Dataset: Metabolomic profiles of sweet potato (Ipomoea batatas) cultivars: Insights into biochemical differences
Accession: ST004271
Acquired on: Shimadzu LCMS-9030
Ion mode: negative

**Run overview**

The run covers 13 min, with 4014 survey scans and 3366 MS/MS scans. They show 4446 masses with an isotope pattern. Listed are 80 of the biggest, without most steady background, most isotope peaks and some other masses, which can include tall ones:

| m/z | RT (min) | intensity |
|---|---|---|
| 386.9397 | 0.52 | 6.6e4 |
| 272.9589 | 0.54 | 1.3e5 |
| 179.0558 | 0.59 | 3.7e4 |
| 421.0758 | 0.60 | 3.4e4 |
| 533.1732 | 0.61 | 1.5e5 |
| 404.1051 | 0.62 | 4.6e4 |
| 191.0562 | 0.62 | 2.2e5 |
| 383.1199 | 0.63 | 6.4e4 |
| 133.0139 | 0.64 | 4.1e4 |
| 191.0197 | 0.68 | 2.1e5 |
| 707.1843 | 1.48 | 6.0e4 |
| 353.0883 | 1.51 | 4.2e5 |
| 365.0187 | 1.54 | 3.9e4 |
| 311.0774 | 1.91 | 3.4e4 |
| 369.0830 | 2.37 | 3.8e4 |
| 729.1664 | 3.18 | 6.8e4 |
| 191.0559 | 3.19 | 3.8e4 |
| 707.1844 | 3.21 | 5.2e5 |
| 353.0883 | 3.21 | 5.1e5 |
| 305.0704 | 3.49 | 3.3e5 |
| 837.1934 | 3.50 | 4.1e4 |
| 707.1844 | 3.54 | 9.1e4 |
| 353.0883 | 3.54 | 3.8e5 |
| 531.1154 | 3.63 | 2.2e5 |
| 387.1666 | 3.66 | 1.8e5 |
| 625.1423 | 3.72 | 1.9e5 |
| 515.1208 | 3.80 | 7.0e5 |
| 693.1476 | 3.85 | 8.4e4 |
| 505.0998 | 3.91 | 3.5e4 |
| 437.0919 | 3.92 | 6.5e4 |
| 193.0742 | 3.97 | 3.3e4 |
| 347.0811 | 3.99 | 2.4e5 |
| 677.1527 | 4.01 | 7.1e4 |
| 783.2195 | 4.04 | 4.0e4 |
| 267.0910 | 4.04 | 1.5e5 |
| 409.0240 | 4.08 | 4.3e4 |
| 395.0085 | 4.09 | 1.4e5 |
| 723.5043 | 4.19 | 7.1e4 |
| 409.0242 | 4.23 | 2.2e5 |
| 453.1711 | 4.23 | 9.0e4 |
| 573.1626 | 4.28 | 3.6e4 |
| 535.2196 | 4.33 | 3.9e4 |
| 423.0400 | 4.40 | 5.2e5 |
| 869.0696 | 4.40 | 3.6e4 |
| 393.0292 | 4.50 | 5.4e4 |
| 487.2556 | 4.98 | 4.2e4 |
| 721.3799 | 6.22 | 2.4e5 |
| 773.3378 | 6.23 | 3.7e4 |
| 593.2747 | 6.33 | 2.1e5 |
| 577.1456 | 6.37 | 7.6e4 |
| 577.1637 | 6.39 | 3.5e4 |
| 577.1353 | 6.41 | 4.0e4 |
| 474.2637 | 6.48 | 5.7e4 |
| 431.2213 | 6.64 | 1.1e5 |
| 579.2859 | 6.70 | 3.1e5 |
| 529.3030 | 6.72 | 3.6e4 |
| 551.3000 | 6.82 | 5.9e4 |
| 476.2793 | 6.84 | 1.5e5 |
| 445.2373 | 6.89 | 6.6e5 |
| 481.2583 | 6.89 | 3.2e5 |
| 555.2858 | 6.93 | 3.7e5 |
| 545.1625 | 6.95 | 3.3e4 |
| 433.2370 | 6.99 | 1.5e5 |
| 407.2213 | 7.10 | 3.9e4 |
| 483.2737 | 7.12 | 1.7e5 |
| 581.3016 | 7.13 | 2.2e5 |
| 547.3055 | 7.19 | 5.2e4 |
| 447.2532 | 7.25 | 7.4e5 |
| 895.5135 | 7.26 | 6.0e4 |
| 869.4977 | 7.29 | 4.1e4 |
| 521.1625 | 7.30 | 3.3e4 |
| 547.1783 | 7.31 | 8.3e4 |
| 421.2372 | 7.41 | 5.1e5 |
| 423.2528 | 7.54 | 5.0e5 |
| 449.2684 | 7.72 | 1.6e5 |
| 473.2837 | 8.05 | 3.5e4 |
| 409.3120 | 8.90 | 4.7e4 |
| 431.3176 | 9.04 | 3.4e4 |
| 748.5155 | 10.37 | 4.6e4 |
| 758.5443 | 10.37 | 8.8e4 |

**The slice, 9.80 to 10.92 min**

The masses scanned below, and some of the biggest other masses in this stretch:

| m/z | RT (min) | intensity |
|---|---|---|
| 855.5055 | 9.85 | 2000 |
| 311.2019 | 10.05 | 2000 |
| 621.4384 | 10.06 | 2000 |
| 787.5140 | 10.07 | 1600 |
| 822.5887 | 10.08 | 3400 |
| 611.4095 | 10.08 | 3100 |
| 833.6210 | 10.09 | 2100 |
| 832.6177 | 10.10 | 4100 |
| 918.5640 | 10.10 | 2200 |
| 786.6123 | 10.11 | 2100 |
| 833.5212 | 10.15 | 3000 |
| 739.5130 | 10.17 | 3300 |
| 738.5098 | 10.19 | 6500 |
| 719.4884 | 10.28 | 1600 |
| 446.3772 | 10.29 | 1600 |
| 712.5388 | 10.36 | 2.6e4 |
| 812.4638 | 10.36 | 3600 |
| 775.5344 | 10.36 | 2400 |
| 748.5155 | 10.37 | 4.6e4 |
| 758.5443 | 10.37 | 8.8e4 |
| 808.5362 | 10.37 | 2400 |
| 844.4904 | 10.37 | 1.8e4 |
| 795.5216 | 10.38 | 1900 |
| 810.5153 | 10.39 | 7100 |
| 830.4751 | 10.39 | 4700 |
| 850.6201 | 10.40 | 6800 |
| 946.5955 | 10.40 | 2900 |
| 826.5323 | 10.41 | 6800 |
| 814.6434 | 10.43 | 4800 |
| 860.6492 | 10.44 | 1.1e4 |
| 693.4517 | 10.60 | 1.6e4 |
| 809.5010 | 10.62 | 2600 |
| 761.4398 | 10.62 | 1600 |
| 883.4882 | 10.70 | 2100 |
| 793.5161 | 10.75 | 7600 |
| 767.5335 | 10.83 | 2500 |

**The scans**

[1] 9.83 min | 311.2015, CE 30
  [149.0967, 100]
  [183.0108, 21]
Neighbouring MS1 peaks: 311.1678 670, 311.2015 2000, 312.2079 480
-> Ion C21H27O2-, likely [M-H]- of C21H28O2; structure open. Confidence 0.78. Likely class: Benzene and substituted derivatives.
Structure candidates for C21H28O2 [M-H]-, most likely first:
  0.10 2-[(3,5-diethyl-2-hydroxyphenyl)methyl]-4,6-diethylphenol, CCc1cc(CC)c(O)c(Cc2cc(CC)cc(CC)c2O)c1
  0.07 Cc1cc(Cc2cc(C)c(C(C)C)cc2O)c(O)cc1C(C)C
  0.06 2-tert-butyl-6-[(3-tert-butyl-2-hydroxyphenyl)methyl]phenol, CC(C)(C)c1cccc(Cc2cccc(C(C)(C)C)c2O)c1O
  0.06 4-tert-butyl-2-[(5-tert-butyl-2-hydroxyphenyl)methyl]phenol, CC(C)(C)c1ccc(O)c(Cc2cc(C(C)(C)C)ccc2O)c1
  0.71 something else
Peak formulas, by exact mass:
  m/z 149.0967 C10H13O-

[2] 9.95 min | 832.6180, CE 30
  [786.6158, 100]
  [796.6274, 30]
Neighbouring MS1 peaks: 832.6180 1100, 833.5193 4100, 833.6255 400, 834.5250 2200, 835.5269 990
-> Composition C45H86NO12-; not identified further. This scan alone may not settle the call.

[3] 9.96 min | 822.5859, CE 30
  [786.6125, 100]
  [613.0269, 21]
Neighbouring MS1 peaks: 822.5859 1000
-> Elutes with scan 2, and the two masses fit one molecule, C44H85NO10, as [M+HCOO]- there and [M+Cl]- here. That would make the ion C44H85ClNO10-.
Peak formulas, by exact mass:
  m/z 786.6125 C44H84NO10- (HCl lost)

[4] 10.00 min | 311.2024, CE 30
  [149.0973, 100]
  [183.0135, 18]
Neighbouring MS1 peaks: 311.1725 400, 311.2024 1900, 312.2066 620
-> Ion C21H27O2-, likely [M-H]- of C21H28O2; structure open. Confidence 0.78. Likely class: Benzene and substituted derivatives.
Structure candidates for C21H28O2 [M-H]-, most likely first:
  0.10 2-[(3,5-diethyl-2-hydroxyphenyl)methyl]-4,6-diethylphenol, CCc1cc(CC)c(O)c(Cc2cc(CC)cc(CC)c2O)c1
  0.07 Cc1cc(Cc2cc(C)c(C(C)C)cc2O)c(O)cc1C(C)C
  0.06 2-tert-butyl-6-[(3-tert-butyl-2-hydroxyphenyl)methyl]phenol, CC(C)(C)c1cccc(Cc2cccc(C(C)(C)C)c2O)c1O
  0.06 4-tert-butyl-2-[(5-tert-butyl-2-hydroxyphenyl)methyl]phenol, CC(C)(C)c1ccc(O)c(Cc2cc(C(C)(C)C)ccc2O)c1
  0.71 something else
Peak formulas, by exact mass:
  m/z 149.0973 C10H13O-

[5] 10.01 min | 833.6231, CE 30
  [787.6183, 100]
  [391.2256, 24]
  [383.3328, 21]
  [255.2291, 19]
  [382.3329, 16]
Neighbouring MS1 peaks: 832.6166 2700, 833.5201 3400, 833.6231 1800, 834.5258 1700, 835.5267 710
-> Ion formula probably C45H86NO12-. The selected precursor is its M+1 isotope peak. Confidence 0.75. The spectrum may be mixed.

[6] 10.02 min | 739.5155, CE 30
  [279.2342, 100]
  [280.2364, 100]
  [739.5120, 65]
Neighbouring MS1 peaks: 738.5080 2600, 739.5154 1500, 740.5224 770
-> Probably PE 36:4, C41H74NO8P, as [M-H]-. The selected precursor is its M+1 isotope peak. Confidence 0.73.

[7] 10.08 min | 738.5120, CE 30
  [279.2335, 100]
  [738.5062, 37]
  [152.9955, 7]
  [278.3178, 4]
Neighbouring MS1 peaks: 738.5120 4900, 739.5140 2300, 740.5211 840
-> Ion C41H73NO8P-, likely [M-H]- of C41H74NO8P; structure open. Confidence 0.92. Likely class: Glycerophospholipids. This scan alone may not settle the call.
Structure candidates for C41H74NO8P [M-H]-, most likely first:
  0.27 LNAPE 18:2/N-18:2, CCCCCC=CCC=CCCCCCCCC(=O)NCCOP(=O)(O)OCC(O)COC(=O)CCCCCCCC=CCC=CCCCCC
  0.73 something else
Peak formulas, by exact mass:
  m/z 152.9955 C3H6O5P-
  m/z 279.2335 C18H31O2-
  m/z 738.5062 C41H73NO8P- precursor

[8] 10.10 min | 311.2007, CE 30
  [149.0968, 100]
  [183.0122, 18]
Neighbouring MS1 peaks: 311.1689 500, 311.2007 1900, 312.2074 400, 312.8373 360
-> Ion C21H27O2-, likely [M-H]- of C21H28O2; structure open. Confidence 0.78. Likely class: Benzene and substituted derivatives.
Structure candidates for C21H28O2 [M-H]-, most likely first:
  0.10 2-[(3,5-diethyl-2-hydroxyphenyl)methyl]-4,6-diethylphenol, CCc1cc(CC)c(O)c(Cc2cc(CC)cc(CC)c2O)c1
  0.07 Cc1cc(Cc2cc(C)c(C(C)C)cc2O)c(O)cc1C(C)C
  0.06 2-tert-butyl-6-[(3-tert-butyl-2-hydroxyphenyl)methyl]phenol, CC(C)(C)c1cccc(Cc2cccc(C(C)(C)C)c2O)c1O
  0.06 4-tert-butyl-2-[(5-tert-butyl-2-hydroxyphenyl)methyl]phenol, CC(C)(C)c1ccc(O)c(Cc2cc(C(C)(C)C)ccc2O)c1
  0.71 something else
Peak formulas, by exact mass:
  m/z 149.0968 C10H13O-

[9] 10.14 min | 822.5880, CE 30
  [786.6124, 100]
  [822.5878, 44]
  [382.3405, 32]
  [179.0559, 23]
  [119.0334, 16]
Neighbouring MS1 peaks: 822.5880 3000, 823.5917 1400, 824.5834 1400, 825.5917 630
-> Appears at about the same time as scan 2, and the two masses fit one molecule, C44H85NO10, as [M+HCOO]- there and [M+Cl]- here. Tentatively the lipid HexCer 38:1;O4 (C44H85NO10, [M+Cl]-). This ion alone may not settle the call. Confidence 0.62.
Peak formulas, by exact mass:
  m/z 179.0559 C6H11O6-
  m/z 786.6124 C44H84NO10- (HCl lost)
  m/z 822.5878 C44H85ClNO10- precursor

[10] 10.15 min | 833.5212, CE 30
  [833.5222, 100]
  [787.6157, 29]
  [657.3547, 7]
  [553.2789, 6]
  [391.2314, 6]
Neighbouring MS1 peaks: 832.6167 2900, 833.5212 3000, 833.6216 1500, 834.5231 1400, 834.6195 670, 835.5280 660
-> Ion formula probably C43H78O13P-.

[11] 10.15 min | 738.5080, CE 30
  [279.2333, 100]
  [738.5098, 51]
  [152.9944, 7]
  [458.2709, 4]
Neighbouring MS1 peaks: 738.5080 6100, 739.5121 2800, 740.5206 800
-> Ion C41H73NO8P-, likely [M-H]- of C41H74NO8P; structure open. Confidence 1.00. Likely class: Glycerophospholipids.
Peak formulas, by exact mass:
  m/z 279.2333 C18H31O2-
  m/z 738.5098 C41H73NO8P- precursor

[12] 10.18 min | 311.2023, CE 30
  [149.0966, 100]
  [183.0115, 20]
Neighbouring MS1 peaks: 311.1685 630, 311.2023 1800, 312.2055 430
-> Ion C21H27O2-, likely [M-H]- of C21H28O2; structure open. Confidence 0.78. Likely class: Benzene and substituted derivatives.
Structure candidates for C21H28O2 [M-H]-, most likely first:
  0.10 2-[(3,5-diethyl-2-hydroxyphenyl)methyl]-4,6-diethylphenol, CCc1cc(CC)c(O)c(Cc2cc(CC)cc(CC)c2O)c1
  0.07 Cc1cc(Cc2cc(C)c(C(C)C)cc2O)c(O)cc1C(C)C
  0.06 2-tert-butyl-6-[(3-tert-butyl-2-hydroxyphenyl)methyl]phenol, CC(C)(C)c1cccc(Cc2cccc(C(C)(C)C)c2O)c1O
  0.06 4-tert-butyl-2-[(5-tert-butyl-2-hydroxyphenyl)methyl]phenol, CC(C)(C)c1ccc(O)c(Cc2cc(C(C)(C)C)ccc2O)c1
  0.71 something else
Peak formulas, by exact mass:
  m/z 149.0966 C10H13O-

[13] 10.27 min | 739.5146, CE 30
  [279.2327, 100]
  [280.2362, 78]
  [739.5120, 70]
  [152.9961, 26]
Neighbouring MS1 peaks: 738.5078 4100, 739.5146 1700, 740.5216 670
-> [M-H]- of C41H74NO8P; a weak lead is CCCC=CCC=CCCCCCCCC(=O)NCCOP(=O)(O)OCC(O)COC(=O)CCCCCCCCCC=CCC=CCCCCC or something close to it. Confidence 0.51. Likely class: Glycerophospholipids. The selected precursor is its M+1 isotope peak.

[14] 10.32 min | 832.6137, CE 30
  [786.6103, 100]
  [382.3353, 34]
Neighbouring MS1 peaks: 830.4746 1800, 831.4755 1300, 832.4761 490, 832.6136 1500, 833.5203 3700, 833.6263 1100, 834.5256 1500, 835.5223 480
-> Comes out with scan 9, and the two masses fit one molecule, C44H85NO10, as [M+Cl]- there and [M+HCOO]- here. The ion is then C45H86NO12-.
Peak formulas, by exact mass:
  m/z 786.6103 C44H84NO10- (CH2O2 lost)

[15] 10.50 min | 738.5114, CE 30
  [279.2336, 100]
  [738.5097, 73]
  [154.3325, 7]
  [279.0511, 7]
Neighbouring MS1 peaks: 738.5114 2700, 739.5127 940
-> Ion C41H73NO8P-, likely [M-H]- of C41H74NO8P; structure open. Confidence 0.93. Likely class: Glycerophospholipids. This scan alone may not settle the call.
Structure candidates for C41H74NO8P [M-H]-, most likely first:
  0.27 LNAPE 18:2/N-18:2, CCCCCC=CCC=CCCCCCCCC(=O)NCCOP(=O)(O)OCC(O)COC(=O)CCCCCCCC=CCC=CCCCCC
  0.73 something else
Peak formulas, by exact mass:
  m/z 279.2336 C18H31O2-
  m/z 738.5097 C41H73NO8P- precursor

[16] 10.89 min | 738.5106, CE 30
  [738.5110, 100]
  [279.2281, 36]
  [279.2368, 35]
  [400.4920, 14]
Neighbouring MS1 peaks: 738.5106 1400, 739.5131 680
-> Ion formula probably C41H73NO8P-. This scan alone may not settle the call.

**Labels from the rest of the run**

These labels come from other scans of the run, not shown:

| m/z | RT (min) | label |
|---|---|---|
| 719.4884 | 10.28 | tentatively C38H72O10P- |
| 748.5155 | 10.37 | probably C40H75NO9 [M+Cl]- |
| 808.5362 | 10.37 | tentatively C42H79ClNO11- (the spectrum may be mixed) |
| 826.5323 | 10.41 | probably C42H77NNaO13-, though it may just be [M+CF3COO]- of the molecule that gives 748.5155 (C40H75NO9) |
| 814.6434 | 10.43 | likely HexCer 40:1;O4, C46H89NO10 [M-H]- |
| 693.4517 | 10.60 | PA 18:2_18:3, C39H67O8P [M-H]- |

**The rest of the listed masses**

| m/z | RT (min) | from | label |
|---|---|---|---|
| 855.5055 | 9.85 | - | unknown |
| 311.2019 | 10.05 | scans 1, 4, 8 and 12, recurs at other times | probably C21H28O2 [M-H]- (perhaps background, or a peak's tail) |
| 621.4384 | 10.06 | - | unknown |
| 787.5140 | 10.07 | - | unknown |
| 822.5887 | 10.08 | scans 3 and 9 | tentatively HexCer 38:1;O4, C44H85NO10 [M+Cl]- |
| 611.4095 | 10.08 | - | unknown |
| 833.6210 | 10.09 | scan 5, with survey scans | probably an isotope peak of 832.6177 |
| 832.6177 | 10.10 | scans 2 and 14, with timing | probably [M+HCOO]- of the molecule that gives 822.5887 (tentatively HexCer 38:1;O4) |
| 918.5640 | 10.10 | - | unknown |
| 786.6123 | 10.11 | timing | probably [M-H]- of the molecule that gives 822.5887 (tentatively HexCer 38:1;O4) |
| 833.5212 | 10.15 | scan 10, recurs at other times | tentatively C43H78O13P- (perhaps background, or a peak's tail) |
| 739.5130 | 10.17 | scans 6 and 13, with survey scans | probably an isotope peak of 738.5098 |
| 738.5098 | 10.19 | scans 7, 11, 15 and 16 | probably C41H74NO8P [M-H]- |
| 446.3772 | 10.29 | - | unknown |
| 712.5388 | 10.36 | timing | probably [M-H]- of the molecule that gives 748.5155 (C40H75NO9) |
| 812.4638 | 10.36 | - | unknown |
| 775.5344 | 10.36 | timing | probably [M+NO3]- of the molecule that gives 748.5155 (C40H75NO9) |
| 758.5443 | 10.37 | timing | probably [M+HCOO]- of the molecule that gives 748.5155 (C40H75NO9) |
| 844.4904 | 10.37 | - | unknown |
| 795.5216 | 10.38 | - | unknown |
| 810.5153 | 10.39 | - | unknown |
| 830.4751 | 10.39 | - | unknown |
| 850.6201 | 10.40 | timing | probably [M+Cl]- of the molecule that gives 814.6434 (likely HexCer 40:1;O4) |
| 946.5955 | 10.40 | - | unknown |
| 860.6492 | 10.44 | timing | probably [M+HCOO]- of the molecule that gives 814.6434 (likely HexCer 40:1;O4) |
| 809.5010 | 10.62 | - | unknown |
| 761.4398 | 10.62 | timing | probably [M-H+HCOONa]- of the molecule that gives 693.4517 (PA 18:2_18:3) |
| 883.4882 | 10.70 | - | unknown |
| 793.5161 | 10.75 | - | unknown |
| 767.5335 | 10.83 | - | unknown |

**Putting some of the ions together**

- At 10.08 min, 3 masses probably come from one molecule, tentatively HexCer 38:1;O4 (C44H85NO10): 822.5887 [M+Cl]-, 786.6123 [M-H]- and 832.6177 [M+HCOO]-.
- At 10.37 min, 4 masses probably come from one molecule, C40H75NO9: 748.5155 [M+Cl]-, 712.5388 [M-H]-, 758.5443 [M+HCOO]- and 775.5344 [M+NO3]-.
- At 10.43 min, 3 masses probably come from one molecule, likely HexCer 40:1;O4 (C46H89NO10): 814.6434 [M-H]-, 860.6492 [M+HCOO]- and 850.6201 [M+Cl]-.
- At 10.60 min, 2 masses probably come from one molecule, PA 18:2_18:3 (C39H67O8P): 693.4517 [M-H]- and 761.4398 [M-H+HCOONa]-.